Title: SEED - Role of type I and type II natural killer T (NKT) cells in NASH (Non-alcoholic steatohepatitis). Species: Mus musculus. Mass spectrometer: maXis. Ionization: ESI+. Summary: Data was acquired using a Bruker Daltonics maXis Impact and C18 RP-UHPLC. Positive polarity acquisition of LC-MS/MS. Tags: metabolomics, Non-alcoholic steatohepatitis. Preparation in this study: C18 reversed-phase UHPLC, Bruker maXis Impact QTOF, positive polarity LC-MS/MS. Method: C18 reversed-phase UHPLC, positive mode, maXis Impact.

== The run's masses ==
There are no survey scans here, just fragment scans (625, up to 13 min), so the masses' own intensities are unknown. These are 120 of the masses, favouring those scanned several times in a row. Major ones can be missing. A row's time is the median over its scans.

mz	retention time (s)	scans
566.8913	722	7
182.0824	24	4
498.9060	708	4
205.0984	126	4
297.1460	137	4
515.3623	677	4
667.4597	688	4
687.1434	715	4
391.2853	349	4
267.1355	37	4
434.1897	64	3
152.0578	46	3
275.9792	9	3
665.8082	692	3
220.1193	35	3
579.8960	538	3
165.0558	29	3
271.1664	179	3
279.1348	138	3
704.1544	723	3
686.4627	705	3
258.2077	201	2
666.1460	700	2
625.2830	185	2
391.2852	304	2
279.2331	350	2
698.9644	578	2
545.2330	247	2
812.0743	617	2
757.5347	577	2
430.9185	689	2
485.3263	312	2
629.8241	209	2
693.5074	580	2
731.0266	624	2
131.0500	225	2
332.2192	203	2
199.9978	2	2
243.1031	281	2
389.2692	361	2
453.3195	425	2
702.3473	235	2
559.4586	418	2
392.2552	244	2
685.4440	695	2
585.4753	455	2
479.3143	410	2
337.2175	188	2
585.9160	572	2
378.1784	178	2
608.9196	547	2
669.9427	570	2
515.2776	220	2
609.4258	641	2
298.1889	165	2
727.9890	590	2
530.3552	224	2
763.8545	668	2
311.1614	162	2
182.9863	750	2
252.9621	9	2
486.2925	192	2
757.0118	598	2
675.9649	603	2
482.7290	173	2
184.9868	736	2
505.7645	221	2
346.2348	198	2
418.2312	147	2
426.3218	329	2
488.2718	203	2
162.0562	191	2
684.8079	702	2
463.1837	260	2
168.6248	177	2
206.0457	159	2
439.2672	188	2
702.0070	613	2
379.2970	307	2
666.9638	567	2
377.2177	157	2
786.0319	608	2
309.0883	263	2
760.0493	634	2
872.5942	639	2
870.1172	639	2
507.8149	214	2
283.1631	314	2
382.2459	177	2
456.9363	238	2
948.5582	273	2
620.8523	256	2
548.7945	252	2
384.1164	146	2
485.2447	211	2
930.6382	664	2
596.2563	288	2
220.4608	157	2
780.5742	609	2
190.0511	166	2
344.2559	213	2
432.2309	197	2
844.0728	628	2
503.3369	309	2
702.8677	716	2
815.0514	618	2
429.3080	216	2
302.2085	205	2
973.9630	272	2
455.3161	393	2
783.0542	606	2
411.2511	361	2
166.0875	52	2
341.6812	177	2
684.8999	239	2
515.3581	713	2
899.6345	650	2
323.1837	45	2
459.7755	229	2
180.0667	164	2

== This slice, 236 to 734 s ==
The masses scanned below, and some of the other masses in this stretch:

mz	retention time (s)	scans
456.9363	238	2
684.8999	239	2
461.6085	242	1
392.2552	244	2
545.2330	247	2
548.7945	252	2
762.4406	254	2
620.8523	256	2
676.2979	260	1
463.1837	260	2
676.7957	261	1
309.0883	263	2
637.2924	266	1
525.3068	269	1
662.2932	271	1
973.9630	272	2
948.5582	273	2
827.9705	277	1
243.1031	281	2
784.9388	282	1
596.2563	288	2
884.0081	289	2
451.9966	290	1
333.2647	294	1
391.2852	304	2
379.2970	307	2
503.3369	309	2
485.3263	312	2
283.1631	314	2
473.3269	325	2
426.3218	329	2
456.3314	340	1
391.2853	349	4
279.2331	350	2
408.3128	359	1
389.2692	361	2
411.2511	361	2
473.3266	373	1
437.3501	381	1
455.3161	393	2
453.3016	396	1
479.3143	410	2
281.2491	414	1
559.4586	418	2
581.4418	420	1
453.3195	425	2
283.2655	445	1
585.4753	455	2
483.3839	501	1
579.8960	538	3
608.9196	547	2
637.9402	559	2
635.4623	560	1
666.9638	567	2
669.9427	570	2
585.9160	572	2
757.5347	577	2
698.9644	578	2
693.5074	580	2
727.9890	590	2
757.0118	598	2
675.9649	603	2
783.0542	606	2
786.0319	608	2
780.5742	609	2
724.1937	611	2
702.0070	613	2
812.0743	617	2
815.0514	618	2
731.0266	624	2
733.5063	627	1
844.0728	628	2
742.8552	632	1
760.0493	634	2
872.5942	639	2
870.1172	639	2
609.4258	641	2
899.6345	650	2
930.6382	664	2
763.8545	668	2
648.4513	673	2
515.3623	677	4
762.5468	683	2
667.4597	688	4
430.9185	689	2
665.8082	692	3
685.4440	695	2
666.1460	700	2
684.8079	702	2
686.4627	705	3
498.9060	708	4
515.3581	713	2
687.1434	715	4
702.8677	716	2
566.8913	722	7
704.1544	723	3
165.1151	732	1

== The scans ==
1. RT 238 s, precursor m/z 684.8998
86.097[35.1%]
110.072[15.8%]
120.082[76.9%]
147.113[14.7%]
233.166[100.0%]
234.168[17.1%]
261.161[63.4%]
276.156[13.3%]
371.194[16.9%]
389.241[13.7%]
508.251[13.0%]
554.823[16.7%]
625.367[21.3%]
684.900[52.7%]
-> By mass alone: 147.113 C6H15N2O2+, 120.082 C8H10N+, 86.097 C5H12N+. Possible markers: 120.082 (phenylalanine immonium), 86.097 (leucine or isoleucine immonium). No confident formula. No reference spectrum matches.

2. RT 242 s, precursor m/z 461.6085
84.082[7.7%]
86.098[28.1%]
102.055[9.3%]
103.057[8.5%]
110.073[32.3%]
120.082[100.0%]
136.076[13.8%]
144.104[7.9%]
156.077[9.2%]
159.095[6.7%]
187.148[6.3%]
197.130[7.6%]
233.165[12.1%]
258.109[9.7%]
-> By mass alone: 144.104 C7H14NO2+, 120.082 C8H10N+, 102.055 C4H8NO2+, 86.098 C5H12N+, 84.082 C5H10N+. Possible markers: 120.082 (phenylalanine immonium), 86.098 (leucine or isoleucine immonium). No confident formula. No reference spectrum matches.

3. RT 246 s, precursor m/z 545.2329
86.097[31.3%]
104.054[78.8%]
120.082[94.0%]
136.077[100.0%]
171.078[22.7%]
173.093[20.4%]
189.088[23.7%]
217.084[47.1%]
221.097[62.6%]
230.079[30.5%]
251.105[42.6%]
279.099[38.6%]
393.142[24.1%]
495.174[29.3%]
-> By mass alone: 120.082 C8H10N+, 86.097 C5H12N+. Possible markers: 120.082 (phenylalanine immonium), 86.097 (leucine or isoleucine immonium). No confident formula. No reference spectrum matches.

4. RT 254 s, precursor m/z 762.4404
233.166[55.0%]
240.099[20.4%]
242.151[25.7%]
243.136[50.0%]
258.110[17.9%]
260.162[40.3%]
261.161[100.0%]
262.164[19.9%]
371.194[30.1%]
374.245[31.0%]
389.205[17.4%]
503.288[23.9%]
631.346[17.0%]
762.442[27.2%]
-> Likely formula C37H59N7O10 ([M+H]+, ion C37H60N7O10+).
Peaks: 762.442 C37H60N7O10+ precursor; 631.346 C31H47N6O8+; 261.161 C15H21N2O2+; 242.151 C11H20N3O3+; 233.166 C14H21N2O+

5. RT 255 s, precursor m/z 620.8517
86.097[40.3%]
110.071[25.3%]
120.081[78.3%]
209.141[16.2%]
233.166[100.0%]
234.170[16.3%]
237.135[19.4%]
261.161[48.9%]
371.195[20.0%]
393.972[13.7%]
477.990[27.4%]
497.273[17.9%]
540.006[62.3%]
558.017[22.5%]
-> By mass alone: 120.081 C8H10N+, 86.097 C5H12N+. Possible markers: 120.081 (phenylalanine immonium), 86.097 (leucine or isoleucine immonium). No confident formula. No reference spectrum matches.

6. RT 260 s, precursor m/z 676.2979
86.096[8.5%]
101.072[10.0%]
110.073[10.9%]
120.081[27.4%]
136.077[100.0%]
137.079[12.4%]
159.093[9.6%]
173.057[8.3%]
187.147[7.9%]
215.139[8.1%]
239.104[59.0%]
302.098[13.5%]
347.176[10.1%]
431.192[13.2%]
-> Best ion formula, uncertain: C35H42N5O9+. This scan alone may not settle the call.
Peaks: 239.104 C11H15N2O4+; 215.139 C10H19N2O3+; 173.057 C6H9N2O4+; 159.093 C10H11N2+; 136.077 C8H10NO+; 120.081 C8H10N+; 110.073 C5H8N3+; 101.072 C4H9N2O+; 86.096 C5H12N+

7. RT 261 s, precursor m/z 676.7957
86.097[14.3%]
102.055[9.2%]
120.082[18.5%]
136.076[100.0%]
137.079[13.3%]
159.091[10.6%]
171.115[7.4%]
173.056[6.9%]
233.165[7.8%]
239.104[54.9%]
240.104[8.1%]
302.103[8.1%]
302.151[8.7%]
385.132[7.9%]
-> By mass alone: 173.056 C6H9N2O4+, 120.082 C8H10N+, 102.055 C4H8NO2+, 86.097 C5H12N+. Possible markers: 120.082 (phenylalanine immonium). No confident formula. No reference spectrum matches.

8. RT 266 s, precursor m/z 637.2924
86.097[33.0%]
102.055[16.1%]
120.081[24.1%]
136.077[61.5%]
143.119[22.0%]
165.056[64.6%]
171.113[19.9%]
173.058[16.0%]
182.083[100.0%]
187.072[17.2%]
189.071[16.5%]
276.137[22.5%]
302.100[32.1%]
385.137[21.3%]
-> By mass alone: 102.055 C4H8NO2+, 86.097 C5H12N+. Possible markers: 86.097 (leucine or isoleucine immonium). No confident formula. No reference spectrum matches.

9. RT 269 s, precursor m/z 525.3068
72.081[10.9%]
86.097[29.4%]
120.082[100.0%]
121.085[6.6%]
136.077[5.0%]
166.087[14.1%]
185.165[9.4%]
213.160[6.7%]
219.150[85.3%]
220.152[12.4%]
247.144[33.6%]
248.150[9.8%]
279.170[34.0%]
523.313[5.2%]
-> Likely formula C29H40N4O5 ([M+H]+, ion C29H41N4O5+).
Peaks: 279.170 C10H23N4O5+; 247.144 C14H19N2O2+; 219.150 C13H19N2O+; 213.160 C11H21N2O2+; 185.165 C10H21N2O+; 166.087 C9H12NO2+; 136.077 C8H10NO+; 120.082 C8H10N+; 86.097 C5H12N+; 72.081 C4H10N+
Candidates for C29H40N4O5 [M+H]+, with the chance of each: 18% CC(C)CC(NC(=O)C(NC(=O)C(N)Cc1ccccc1)C(C)C)C(=O)NC(Cc1ccccc1)C(=O)O (in silico); 5% CCC(C)C(NC(=O)C(NC(=O)C(N)Cc1ccccc1)C(C)C)C(=O)NC(Cc1ccccc1)C(=O)O (in silico); 77% other

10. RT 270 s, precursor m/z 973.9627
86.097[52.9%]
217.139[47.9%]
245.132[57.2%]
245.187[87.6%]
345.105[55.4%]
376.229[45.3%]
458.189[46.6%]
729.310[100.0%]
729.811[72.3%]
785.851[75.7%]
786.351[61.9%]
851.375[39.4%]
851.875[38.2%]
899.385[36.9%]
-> By mass alone: 86.097 C5H12N+. Possible markers: 86.097 (leucine or isoleucine immonium). No confident formula. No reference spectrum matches.

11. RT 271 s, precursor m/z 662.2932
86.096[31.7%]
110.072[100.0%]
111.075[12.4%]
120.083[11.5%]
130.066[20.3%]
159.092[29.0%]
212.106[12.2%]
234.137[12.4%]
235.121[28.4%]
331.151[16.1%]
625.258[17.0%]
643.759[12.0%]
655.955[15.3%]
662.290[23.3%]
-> By mass alone: 130.066 C9H8N+, 86.096 C5H12N+. Possible markers: 130.066 (indole methylene), 86.096 (leucine or isoleucine immonium). No confident formula. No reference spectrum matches.

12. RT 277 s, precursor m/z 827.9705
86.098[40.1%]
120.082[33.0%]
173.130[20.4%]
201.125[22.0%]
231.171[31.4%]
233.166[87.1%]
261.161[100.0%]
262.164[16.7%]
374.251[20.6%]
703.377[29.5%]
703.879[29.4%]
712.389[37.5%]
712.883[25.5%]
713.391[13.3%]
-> By mass alone: 120.082 C8H10N+, 86.098 C5H12N+. Possible markers: 120.082 (phenylalanine immonium), 86.098 (leucine or isoleucine immonium). No confident formula. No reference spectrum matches.

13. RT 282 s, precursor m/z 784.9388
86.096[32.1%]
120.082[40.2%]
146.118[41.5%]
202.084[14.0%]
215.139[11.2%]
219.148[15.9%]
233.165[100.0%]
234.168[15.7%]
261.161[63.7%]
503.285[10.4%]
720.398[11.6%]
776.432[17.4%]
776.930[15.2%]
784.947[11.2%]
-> By mass alone: 120.082 C8H10N+, 86.096 C5H12N+. Possible markers: 120.082 (phenylalanine immonium), 86.096 (leucine or isoleucine immonium). No confident formula. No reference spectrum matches.

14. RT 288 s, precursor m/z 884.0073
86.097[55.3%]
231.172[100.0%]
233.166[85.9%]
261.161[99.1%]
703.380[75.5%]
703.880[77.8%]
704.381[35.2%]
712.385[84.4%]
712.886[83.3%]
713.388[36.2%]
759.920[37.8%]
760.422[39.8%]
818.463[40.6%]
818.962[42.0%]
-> By mass alone: 86.097 C5H12N+. Possible markers: 86.097 (leucine or isoleucine immonium). No confident formula. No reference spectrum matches.

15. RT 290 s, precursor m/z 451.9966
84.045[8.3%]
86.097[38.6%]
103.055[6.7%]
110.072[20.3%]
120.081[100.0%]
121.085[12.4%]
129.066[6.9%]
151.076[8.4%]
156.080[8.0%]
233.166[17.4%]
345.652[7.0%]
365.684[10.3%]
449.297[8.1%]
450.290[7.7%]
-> By mass alone: 120.081 C8H10N+, 103.055 C8H7+, 86.097 C5H12N+, 84.045 C4H6NO+. Possible markers: 120.081 (phenylalanine immonium), 86.097 (leucine or isoleucine immonium). No confident formula. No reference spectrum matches.

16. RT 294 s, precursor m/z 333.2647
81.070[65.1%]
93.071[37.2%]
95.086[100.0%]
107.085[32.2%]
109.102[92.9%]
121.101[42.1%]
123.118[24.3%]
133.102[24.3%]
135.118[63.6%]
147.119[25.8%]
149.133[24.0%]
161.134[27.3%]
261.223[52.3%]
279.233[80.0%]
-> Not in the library, but it fragments like 8-hydroxy-8-(3-octyloxiran-2-yl)octanoic acid (CCCCCCCCC1OC1C(O)CCCCCCC(=O)O) offset by +18.0106 = +H2O. Ion formula C18H37O5+. The scaffold is a hypothesis.
Peaks: 279.233 C18H31O2+; 261.223 C18H29O+; 161.134 C12H17+; 149.133 C11H17+; 147.119 C11H15+; 135.118 C10H15+; 123.118 C9H15+; 121.101 C9H13+; 109.102 C8H13+; 107.085 C8H11+; 95.086 C7H11+; 93.071 C7H9+; 81.070 C6H9+

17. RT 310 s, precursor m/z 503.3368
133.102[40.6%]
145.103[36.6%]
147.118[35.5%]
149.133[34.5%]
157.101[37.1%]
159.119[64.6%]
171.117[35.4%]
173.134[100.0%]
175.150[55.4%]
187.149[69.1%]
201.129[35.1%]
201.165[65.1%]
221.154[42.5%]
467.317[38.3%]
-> Likely formula C30H46O6 ([M+H]+, ion C30H47O6+).
Peaks: 467.317 C30H43O4+; 221.154 C14H21O2+; 201.165 C15H21+; 201.129 C14H17O+; 187.149 C14H19+; 175.150 C13H19+; 173.134 C13H17+; 171.117 C13H15+; 157.101 C12H13+; 149.133 C11H17+; 147.118 C11H15+; 145.103 C11H13+; 133.102 C10H13+

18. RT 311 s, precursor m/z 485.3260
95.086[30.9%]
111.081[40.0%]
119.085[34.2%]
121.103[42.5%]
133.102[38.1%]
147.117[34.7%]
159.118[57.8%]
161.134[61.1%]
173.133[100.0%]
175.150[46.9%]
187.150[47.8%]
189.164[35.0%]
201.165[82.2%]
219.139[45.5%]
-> Comes out with scan 17, and the two masses fit one molecule, C30H46O6, as [M+H]+ there and [M+H-H2O]+ here. So this ion is probably C30H45O5+.
Peaks: 219.139 C14H19O2+; 201.165 C15H21+; 189.164 C14H21+; 187.150 C14H19+; 175.150 C13H19+; 173.133 C13H17+; 161.134 C12H17+; 159.118 C12H15+; 147.117 C11H15+; 133.102 C10H13+; 121.103 C9H13+; 95.086 C7H11+

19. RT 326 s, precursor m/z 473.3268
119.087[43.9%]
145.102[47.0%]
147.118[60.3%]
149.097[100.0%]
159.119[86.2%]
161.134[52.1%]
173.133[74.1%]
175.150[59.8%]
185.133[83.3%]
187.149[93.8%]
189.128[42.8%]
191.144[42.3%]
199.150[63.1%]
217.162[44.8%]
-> Likely formula C29H44O5 ([M+H]+, ion C29H45O5+).
Peaks: 199.150 C15H19+; 191.144 C13H19O+; 189.128 C13H17O+; 187.149 C14H19+; 185.133 C14H17+; 175.150 C13H19+; 173.133 C13H17+; 161.134 C12H17+; 159.119 C12H15+; 149.097 C10H13O+; 147.118 C11H15+; 145.102 C11H13+; 119.087 C9H11+

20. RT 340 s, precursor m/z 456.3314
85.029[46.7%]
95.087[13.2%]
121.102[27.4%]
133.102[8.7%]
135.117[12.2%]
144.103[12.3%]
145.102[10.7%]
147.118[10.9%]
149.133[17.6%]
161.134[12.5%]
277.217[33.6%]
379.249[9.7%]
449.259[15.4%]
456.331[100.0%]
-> CAR 18:2;O2, C25H45NO6, [M+H]+; acylcarnitine by its class-specific fragments. Only the carbons, unsaturation and extra oxygens of the chain are known.
Peaks: 456.331 C25H46NO6+ precursor; 379.249 C22H35O5+; 277.217 C18H29O2+; 161.134 C12H17+; 149.133 C11H17+; 147.118 C11H15+; 145.102 C11H13+; 144.103 C7H14NO2+; 135.117 C10H15+; 133.102 C10H13+; 121.102 C9H13+; 95.087 C7H11+; 85.029 C4H5O2+

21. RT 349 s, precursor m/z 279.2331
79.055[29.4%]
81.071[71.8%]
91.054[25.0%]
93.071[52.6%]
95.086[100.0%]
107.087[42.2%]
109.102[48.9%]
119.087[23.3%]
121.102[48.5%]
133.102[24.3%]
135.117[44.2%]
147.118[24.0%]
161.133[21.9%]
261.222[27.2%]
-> Ion formula C18H31O2+; adduct and structure open. Likely class: Fatty Acyls.
Peaks: 261.222 C18H29O+; 161.133 C12H17+; 147.118 C11H15+; 135.117 C10H15+; 133.102 C10H13+; 121.102 C9H13+; 119.087 C9H11+; 109.102 C8H13+; 107.087 C8H11+; 95.086 C7H11+; 93.071 C7H9+; 91.054 C7H7+; 81.071 C6H9+; 79.055 C6H7+

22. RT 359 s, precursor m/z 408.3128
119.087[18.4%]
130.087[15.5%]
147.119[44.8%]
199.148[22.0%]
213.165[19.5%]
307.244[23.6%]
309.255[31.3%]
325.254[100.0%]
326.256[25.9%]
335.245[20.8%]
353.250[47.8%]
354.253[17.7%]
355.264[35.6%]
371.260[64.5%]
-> Ion formula C24H42NO4+; adduct and structure open. Likely class: Steroids and steroid derivatives.
Peaks: 355.264 C24H35O2+; 335.245 C20H33NO3+•; 325.254 C23H33O+; 307.244 C23H31+; 213.165 C16H21+; 199.148 C15H19+; 147.119 C11H15+; 119.087 C9H11+

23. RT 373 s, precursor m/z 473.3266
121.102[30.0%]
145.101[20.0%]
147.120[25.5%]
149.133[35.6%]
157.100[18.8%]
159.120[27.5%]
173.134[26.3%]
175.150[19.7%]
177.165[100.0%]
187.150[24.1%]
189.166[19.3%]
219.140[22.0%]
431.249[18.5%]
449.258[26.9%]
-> Likely formula C29H44O5 ([M+H]+, ion C29H45O5+).
Peaks: 219.140 C14H19O2+; 189.166 C14H21+; 187.150 C14H19+; 177.165 C13H21+; 175.150 C13H19+; 173.134 C13H17+; 149.133 C11H17+; 145.101 C11H13+; 121.102 C9H13+

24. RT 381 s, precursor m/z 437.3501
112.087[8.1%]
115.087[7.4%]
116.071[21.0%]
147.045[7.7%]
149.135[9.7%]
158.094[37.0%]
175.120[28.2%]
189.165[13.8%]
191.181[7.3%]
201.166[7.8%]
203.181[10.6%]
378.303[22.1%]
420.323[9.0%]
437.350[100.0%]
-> Likely the lipid FA 18:2 amide of arginine (C24H44N4O3, [M+H]+).
Peaks: 437.350 C24H45N4O3+ precursor; 420.323 C24H42N3O3+; 378.303 C23H40NO3+; 203.181 C15H23+; 201.166 C15H21+; 191.181 C14H23+; 189.165 C14H21+; 175.120 C6H15N4O2+; 158.094 C6H12N3O2+; 149.135 C11H17+; 147.045 C9H7O2+; 116.071 C5H10NO2+; 115.087 C5H11N2O+; 112.087 C5H10N3+

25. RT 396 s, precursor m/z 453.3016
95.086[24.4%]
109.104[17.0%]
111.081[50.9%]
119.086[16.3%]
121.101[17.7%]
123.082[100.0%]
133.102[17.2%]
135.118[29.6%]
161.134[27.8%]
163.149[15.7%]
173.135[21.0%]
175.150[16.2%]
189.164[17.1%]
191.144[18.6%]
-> Ion formula C29H41O4+; adduct and structure open.
Peaks: 191.144 C13H19O+; 189.164 C14H21+; 175.150 C13H19+; 163.149 C12H19+; 161.134 C12H17+; 135.118 C10H15+; 133.102 C10H13+; 123.082 C8H11O+; 121.101 C9H13+; 119.086 C9H11+; 111.081 C7H11O+; 95.086 C7H11+

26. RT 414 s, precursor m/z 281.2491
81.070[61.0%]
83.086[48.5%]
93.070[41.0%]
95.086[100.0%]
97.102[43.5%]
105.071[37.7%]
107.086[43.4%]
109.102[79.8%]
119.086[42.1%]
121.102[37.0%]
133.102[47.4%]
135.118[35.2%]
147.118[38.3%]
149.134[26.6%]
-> Ion formula C18H33O2+; adduct and structure open. Likely class: Fatty Acyls.
Peaks: 149.134 C11H17+; 147.118 C11H15+; 135.118 C10H15+; 133.102 C10H13+; 121.102 C9H13+; 119.086 C9H11+; 109.102 C8H13+; 107.086 C8H11+; 105.071 C8H9+; 97.102 C7H13+; 95.086 C7H11+; 93.070 C7H9+; 83.086 C6H11+; 81.070 C6H9+

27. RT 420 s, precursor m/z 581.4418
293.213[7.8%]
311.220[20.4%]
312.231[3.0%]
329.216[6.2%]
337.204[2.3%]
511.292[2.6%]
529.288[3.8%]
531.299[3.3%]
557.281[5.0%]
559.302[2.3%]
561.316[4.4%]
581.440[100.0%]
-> Likely formula C32H62O7 ([M+Na]+, ion C32H62NaO7+). This ion alone may not settle the call.
Peaks: 581.440 C32H62NaO7+ precursor; 311.220 C16H32NaO4+; 293.213 C18H29O3+

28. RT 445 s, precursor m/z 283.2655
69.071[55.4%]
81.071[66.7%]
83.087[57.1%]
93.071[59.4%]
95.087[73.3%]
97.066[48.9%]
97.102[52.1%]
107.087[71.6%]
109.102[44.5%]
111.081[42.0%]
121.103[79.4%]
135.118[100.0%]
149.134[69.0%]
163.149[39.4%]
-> Likely formula C18H34O2 ([M+H]+, ion C18H35O2+). Likely class: Fatty Acyls.
Peaks: 149.134 C11H17+; 135.118 C10H15+; 121.103 C9H13+; 111.081 C7H11O+; 109.102 C8H13+; 107.087 C8H11+; 97.102 C7H13+; 97.066 C6H9O+; 95.087 C7H11+; 93.071 C7H9+; 83.087 C6H11+; 81.071 C6H9+; 69.071 C5H9+

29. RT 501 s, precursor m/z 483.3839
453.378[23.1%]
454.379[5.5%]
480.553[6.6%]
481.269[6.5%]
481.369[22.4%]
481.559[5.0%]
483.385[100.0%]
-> Formula candidates: C32H51O3+, score 0.28. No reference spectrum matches.

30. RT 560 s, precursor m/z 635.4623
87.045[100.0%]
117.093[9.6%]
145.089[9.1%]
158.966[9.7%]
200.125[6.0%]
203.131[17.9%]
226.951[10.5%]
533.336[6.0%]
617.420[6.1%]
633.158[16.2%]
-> By mass alone: 117.093 C6H13O2+, 87.045 C4H7O2+. No confident formula. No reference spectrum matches.

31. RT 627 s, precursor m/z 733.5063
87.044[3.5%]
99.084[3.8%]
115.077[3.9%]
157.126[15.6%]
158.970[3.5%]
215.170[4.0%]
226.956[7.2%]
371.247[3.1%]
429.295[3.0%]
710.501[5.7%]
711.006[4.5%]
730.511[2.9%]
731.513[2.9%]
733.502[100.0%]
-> By mass alone: 115.077 C6H11O2+, 87.044 C4H7O2+. No confident formula. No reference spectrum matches.

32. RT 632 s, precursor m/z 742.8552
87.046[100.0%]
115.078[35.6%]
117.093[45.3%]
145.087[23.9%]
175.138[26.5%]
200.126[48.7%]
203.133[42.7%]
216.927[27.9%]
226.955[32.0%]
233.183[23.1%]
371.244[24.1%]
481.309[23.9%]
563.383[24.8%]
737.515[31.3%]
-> By mass alone: 145.087 C7H13O3+, 117.093 C6H13O2+. No confident formula. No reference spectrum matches.

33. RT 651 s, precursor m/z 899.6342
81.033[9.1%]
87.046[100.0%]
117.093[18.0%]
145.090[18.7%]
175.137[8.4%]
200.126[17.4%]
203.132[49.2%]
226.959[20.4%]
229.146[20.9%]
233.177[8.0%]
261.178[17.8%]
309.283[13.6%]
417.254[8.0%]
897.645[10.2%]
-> By mass alone: 117.093 C6H13O2+, 87.046 C4H7O2+. No confident formula. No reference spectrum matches.

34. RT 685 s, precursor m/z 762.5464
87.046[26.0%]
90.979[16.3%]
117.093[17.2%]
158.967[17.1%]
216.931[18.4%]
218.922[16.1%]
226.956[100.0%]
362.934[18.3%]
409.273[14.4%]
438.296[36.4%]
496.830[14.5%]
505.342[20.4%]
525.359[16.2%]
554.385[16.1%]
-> By mass alone: 117.093 C6H13O2+, 87.046 C4H7O2+. No confident formula. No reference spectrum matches.

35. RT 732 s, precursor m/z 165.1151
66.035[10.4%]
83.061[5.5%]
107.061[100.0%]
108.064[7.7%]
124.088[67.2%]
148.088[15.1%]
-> Ion formula C8H13N4+; adduct and structure open.
Peaks: 148.088 C8H10N3+; 124.088 C6H10N3+; 107.061 C6H7N2+; 83.061 C4H7N2+; 66.035 C4H4N+

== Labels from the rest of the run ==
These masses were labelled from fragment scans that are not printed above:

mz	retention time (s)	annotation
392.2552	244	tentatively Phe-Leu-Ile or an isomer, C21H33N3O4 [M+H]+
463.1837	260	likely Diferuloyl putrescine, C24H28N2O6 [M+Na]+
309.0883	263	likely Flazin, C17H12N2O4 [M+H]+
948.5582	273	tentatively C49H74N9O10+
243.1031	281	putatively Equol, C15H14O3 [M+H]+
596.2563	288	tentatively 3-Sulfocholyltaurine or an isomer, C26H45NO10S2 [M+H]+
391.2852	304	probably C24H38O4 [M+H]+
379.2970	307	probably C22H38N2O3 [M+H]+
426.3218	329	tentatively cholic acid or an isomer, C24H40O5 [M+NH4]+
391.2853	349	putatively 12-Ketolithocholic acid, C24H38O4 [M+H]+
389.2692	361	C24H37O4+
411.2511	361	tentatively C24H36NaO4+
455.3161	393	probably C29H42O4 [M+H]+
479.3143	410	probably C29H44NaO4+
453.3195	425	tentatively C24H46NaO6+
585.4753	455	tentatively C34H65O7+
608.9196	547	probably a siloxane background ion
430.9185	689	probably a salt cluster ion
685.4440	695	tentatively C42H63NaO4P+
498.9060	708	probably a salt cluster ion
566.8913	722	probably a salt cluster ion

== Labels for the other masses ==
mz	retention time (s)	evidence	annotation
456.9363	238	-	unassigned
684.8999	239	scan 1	unassigned
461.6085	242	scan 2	unassigned
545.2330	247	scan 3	unassigned
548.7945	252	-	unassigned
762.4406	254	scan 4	probably C37H59N7O10 [M+H]+
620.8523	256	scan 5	unassigned
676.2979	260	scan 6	tentatively C35H42N5O9+
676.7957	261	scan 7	unassigned
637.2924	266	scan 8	unassigned
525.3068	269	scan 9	probably C29H40N4O5 [M+H]+
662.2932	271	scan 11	unassigned
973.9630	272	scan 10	unassigned
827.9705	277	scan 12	unassigned
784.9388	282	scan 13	unassigned
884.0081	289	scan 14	unassigned
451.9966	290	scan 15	unassigned
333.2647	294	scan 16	C18H37O5+
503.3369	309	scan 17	probably C30H46O6 [M+H]+
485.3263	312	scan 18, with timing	probably [M+H-H2O]+ of the molecule that gives 503.3369 (C30H46O6)
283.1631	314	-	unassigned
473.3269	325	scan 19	probably C29H44O5 [M+H]+
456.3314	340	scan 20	CAR 18:2;O2, C25H45NO6 [M+H]+
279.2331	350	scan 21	C18H31O2+
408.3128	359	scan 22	C24H42NO4+
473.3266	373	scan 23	probably C29H44O5 [M+H]+
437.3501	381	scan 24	likely FA 18:2 amide of arginine, C24H44N4O3 [M+H]+
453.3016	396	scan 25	C29H41O4+
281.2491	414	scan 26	C18H33O2+
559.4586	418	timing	probably [M+H]+ of the molecule that gives 581.4418 (C32H62O7)
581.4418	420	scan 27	probably C32H62O7 [M+Na]+
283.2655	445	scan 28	probably C18H34O2 [M+H]+
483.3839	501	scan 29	unassigned
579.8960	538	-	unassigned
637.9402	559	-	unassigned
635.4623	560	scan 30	unassigned
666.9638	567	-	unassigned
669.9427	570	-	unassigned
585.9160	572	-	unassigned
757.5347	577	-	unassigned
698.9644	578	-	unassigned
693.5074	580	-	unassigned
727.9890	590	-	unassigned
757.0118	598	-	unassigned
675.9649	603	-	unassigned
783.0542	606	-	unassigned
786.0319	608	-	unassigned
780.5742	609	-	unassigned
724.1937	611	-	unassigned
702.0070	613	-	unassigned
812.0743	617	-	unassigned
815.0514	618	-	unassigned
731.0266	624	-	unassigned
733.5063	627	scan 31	unassigned
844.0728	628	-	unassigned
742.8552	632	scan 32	unassigned
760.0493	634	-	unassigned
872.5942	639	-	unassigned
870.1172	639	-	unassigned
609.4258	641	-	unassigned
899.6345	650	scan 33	unassigned
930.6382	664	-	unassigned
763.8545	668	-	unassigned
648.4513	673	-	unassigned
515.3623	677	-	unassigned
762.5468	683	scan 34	unassigned
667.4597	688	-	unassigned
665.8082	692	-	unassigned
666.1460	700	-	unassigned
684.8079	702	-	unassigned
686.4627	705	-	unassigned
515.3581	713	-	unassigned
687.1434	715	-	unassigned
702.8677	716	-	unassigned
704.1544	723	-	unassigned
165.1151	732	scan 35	C8H13N4+

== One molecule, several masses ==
- At 309 s, 2 masses probably come from one molecule, C30H46O6: 503.3369 [M+H]+ and 485.3263 [M+H-H2O]+.
- At 420 s, 2 masses probably come from one molecule, C32H62O7: 581.4418 [M+Na]+ and 559.4586 [M+H]+.